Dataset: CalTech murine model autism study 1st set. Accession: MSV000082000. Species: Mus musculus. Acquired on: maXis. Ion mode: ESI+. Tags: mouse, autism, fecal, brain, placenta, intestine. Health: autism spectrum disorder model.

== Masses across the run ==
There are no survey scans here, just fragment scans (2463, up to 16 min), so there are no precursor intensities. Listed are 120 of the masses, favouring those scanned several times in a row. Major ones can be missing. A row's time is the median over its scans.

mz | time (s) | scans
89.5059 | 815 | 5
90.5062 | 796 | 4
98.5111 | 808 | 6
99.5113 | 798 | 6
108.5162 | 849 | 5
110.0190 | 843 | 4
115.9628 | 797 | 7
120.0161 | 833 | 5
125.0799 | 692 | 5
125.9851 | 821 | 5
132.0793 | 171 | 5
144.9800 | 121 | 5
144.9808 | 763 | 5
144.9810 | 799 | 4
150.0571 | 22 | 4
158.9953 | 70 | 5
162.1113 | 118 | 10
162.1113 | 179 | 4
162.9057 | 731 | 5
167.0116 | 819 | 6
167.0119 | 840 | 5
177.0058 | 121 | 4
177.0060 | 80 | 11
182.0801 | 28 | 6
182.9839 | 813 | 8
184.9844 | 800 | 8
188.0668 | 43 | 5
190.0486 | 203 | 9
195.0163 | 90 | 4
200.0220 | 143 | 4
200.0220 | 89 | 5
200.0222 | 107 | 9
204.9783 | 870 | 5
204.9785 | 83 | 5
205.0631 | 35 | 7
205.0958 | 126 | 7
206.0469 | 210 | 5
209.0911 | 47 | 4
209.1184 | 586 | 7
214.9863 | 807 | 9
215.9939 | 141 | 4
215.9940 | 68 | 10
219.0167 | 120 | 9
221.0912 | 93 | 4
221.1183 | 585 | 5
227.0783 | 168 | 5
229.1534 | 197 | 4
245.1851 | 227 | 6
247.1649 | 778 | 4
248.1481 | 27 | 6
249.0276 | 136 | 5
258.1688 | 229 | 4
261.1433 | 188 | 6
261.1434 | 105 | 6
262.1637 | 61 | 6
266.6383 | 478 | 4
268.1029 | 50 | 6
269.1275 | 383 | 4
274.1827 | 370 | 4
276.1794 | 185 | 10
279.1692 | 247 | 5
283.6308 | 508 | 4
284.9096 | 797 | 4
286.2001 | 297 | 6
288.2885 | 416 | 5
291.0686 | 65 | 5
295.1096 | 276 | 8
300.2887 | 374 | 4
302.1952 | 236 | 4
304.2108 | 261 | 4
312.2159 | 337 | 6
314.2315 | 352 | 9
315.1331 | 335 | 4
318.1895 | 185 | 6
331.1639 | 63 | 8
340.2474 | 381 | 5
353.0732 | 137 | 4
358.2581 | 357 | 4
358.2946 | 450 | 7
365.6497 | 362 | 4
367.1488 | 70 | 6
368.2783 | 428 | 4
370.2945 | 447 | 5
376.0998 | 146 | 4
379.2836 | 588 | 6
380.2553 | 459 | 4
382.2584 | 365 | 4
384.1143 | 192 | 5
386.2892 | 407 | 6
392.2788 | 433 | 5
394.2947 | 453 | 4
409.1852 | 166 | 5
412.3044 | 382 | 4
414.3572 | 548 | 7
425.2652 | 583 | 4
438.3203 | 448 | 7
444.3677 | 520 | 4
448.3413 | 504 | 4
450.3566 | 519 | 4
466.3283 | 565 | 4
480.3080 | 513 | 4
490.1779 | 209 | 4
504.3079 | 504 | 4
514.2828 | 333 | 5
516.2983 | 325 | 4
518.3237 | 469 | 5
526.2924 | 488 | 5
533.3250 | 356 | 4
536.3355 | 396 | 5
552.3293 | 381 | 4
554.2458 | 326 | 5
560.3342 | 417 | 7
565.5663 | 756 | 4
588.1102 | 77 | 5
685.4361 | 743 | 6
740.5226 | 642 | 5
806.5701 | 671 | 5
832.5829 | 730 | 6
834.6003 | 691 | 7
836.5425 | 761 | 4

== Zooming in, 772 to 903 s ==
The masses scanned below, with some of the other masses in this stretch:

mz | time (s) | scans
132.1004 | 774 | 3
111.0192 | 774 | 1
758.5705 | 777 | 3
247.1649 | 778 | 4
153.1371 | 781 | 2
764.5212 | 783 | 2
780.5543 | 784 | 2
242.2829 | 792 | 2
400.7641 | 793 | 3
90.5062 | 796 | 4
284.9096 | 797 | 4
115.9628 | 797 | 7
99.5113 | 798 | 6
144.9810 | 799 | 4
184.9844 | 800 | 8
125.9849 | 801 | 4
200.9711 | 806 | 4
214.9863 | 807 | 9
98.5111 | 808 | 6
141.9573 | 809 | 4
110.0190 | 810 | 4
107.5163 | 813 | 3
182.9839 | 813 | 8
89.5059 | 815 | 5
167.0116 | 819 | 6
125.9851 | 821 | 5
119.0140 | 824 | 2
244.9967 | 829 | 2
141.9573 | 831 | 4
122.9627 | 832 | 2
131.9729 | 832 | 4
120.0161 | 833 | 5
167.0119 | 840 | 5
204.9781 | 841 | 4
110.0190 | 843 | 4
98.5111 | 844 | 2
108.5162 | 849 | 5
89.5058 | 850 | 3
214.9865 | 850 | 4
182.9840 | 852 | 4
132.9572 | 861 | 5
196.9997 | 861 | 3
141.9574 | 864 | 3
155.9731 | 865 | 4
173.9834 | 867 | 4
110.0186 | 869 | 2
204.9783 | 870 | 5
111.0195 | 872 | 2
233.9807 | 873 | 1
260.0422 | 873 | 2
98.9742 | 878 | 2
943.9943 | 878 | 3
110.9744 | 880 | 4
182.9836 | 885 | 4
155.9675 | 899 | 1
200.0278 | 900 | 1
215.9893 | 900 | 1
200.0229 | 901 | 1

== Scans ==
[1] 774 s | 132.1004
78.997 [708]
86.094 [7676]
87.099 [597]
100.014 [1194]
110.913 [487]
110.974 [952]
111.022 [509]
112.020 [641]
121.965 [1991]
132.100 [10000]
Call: Tentatively Leucine, CC(C)CC(N)C(=O)O or a related isomer (C6H13NO2, [M+H]+). A better scan would help confirm this. (p = 0.57).
Annotated peaks: 86.094 = C5H12N+ | 132.100 = precursor

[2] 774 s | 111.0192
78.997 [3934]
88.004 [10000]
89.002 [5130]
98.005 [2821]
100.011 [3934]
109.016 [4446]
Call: Ion formula probably C2H8O3P+. A better scan would help confirm this. Much of the strong signal is not assigned to this ion.

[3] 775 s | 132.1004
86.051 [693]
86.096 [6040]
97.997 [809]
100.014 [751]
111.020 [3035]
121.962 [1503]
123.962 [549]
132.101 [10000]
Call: Ion C6H14NO2+, likely [M+H]+ of C6H13NO2; structure open.

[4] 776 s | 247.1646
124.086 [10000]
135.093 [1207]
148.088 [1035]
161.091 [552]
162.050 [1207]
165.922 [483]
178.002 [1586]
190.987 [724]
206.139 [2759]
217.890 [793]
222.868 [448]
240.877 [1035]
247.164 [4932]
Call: Ion formula probably C12H19N6+. A better scan would help confirm this. (p = 0.88).
Annotated peaks: 124.086 = C6H10N3+ | 206.139 = C10H16N5+ | 247.164 = precursor

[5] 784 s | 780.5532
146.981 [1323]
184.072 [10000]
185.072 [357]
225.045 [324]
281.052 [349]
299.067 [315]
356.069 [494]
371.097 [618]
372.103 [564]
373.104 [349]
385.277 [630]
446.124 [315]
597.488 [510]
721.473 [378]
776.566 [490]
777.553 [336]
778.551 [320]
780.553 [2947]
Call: Ion C44H79NO8P+, likely [M+H]+ of C44H78NO8P; structure open. (p = 0.87).
Annotated peaks: 184.072 = C5H15NO4P+ | 597.488 = C39H65O4+

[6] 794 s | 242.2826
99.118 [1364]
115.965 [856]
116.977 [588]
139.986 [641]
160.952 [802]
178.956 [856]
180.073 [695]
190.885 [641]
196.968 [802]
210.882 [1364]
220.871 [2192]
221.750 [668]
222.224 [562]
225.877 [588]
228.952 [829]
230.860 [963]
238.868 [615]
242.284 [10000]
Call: Ion formula probably C16H36N+.

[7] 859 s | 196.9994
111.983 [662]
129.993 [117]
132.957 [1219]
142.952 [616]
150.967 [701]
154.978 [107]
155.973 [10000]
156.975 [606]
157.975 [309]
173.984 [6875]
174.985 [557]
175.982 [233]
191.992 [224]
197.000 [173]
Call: Reads as inorganic or metal-containing ion. (p = 0.80)

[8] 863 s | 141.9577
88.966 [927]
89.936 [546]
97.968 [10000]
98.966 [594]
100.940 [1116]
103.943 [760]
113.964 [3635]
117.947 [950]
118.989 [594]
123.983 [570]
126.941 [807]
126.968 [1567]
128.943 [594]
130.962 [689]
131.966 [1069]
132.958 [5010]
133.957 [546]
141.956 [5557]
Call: Reads as inorganic or metal-containing ion. (p = 0.80)

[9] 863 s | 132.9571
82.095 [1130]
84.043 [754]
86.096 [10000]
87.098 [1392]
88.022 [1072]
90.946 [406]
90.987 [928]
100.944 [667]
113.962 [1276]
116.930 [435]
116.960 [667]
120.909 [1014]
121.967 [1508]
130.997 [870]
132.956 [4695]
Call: Probably not a sample metabolite as such: iron adduct ion, FeC2H5O3+. A better scan would help confirm this. (p = 0.95)

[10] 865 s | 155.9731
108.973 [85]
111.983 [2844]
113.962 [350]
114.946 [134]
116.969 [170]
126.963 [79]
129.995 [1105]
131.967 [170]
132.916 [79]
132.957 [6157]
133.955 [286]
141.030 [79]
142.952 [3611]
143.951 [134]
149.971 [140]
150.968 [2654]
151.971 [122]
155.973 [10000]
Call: Reads as inorganic or metal-containing ion. (p = 0.80)

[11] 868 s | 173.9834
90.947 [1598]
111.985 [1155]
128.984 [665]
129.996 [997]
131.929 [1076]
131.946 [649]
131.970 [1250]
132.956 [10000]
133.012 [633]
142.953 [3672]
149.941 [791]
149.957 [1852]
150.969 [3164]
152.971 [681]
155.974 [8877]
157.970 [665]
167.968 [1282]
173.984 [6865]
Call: Reads as inorganic or metal-containing ion. (p = 0.80)

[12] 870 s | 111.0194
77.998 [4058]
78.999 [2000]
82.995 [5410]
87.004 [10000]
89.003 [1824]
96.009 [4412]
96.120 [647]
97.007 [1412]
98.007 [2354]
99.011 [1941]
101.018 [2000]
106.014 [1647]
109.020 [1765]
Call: Ion formula probably C2H8O3P+. A better scan would help confirm this. Much of the strong signal is not assigned to this ion.

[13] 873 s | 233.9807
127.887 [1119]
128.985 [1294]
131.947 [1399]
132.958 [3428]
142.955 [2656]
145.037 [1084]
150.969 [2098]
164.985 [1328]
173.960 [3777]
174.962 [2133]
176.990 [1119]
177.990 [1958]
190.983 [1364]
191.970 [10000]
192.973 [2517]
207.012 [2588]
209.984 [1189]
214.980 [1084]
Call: Ion formula probably C7H6Cl2N3O2+. A better scan would help confirm this.

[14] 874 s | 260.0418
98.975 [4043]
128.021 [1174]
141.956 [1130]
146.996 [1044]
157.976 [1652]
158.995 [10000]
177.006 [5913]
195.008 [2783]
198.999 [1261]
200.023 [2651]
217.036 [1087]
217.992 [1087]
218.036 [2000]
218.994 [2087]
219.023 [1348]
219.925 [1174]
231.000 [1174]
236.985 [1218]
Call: Probably not a sample metabolite as such: calcium adduct ion, CaC8H14NO6+. A better scan would help confirm this. (p = 0.93)

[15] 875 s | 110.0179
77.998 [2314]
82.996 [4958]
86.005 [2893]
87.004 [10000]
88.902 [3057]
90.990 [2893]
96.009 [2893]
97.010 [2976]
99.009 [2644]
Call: Probably not a sample metabolite as such: magnesium adduct ion, MgC2H7O2Na+. A better scan would help confirm this. (p = 0.80)

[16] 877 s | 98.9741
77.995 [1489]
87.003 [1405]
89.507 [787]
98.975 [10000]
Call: Ion formula probably H3O4S+. May be an in-source fragment.

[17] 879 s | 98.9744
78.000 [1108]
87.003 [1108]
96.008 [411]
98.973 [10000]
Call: Ion formula probably H3O4S+. May be an in-source fragment.

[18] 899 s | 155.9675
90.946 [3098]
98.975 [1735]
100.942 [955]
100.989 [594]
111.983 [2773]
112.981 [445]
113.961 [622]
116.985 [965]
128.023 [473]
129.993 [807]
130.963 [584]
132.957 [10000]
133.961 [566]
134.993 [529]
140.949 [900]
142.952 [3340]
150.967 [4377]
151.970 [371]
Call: Reads as inorganic or metal-containing ion. (p = 0.80)

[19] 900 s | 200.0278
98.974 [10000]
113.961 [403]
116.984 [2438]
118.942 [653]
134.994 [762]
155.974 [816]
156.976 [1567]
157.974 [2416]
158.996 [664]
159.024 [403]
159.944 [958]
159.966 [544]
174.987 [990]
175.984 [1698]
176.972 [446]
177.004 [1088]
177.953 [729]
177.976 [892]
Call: Reads as inorganic or metal-containing ion. (p = 0.80)

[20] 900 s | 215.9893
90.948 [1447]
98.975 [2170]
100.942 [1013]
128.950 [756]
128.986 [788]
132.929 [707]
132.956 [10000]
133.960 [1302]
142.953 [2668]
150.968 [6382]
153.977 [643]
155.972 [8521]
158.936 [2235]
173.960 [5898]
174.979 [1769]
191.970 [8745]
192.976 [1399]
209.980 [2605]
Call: Reads as inorganic or metal-containing ion. (p = 0.80)

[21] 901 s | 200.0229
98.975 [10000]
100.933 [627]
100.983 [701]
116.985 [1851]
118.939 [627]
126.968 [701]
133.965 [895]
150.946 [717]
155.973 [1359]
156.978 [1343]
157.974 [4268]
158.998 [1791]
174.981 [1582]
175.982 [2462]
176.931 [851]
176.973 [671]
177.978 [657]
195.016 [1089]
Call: Reads as inorganic or metal-containing ion. A better scan would help confirm this. (p = 0.76)

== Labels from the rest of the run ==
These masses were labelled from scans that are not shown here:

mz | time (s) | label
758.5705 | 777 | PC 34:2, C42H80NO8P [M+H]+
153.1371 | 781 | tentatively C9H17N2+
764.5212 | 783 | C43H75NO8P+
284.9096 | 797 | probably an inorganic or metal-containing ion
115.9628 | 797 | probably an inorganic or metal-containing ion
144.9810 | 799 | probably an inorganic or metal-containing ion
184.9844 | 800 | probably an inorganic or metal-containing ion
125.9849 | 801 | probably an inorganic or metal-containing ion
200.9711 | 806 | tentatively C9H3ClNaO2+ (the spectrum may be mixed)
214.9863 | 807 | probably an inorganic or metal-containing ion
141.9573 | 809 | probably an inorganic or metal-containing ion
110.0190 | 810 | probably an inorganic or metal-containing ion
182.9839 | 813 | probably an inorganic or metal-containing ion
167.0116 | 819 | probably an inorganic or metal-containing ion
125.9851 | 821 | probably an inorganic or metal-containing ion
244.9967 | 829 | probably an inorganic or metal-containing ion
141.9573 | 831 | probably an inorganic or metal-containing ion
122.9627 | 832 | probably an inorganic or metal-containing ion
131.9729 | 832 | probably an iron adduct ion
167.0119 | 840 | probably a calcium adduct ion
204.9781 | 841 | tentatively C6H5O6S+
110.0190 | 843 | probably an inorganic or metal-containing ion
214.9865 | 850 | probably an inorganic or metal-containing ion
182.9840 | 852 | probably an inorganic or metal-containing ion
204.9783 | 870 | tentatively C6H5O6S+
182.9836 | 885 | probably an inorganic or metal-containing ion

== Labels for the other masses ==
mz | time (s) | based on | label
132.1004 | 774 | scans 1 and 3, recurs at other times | tentatively Leucine or an isomer, C6H13NO2 [M+H]+ (perhaps background, or a peak's tail)
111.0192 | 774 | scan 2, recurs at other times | tentatively C2H8O3P+ (the spectrum may be mixed) (perhaps background, or a peak's tail)
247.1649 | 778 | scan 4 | tentatively C12H19N6+
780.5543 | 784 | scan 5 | probably C44H78NO8P [M+H]+
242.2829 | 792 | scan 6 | tentatively C16H36N+
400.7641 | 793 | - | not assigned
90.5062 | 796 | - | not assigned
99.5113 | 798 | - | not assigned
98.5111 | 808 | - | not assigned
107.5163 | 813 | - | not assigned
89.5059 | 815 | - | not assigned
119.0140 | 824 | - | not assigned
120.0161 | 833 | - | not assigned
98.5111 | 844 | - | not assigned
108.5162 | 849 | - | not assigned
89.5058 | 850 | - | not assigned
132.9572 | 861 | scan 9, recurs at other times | probably an iron adduct ion (perhaps background, or a peak's tail)
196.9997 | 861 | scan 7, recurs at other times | probably an inorganic or metal-containing ion (perhaps background, or a peak's tail)
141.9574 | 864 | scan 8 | probably an inorganic or metal-containing ion
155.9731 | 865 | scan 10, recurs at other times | probably an inorganic or metal-containing ion (perhaps background, or a peak's tail)
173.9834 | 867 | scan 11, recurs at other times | probably an inorganic or metal-containing ion (perhaps background, or a peak's tail)
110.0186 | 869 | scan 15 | probably a magnesium adduct ion
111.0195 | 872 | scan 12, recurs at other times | tentatively C2H8O3P+ (the spectrum may be mixed) (perhaps background, or a peak's tail)
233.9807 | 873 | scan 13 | tentatively C7H6Cl2N3O2+
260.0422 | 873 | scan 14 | probably a calcium adduct ion
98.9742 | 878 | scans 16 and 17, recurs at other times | tentatively H3O4S+ (perhaps background, or a peak's tail)
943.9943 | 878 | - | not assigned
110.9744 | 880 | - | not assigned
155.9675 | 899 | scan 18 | probably an inorganic or metal-containing ion
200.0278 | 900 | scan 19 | probably an inorganic or metal-containing ion
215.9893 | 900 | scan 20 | probably an inorganic or metal-containing ion
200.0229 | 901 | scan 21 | probably an inorganic or metal-containing ion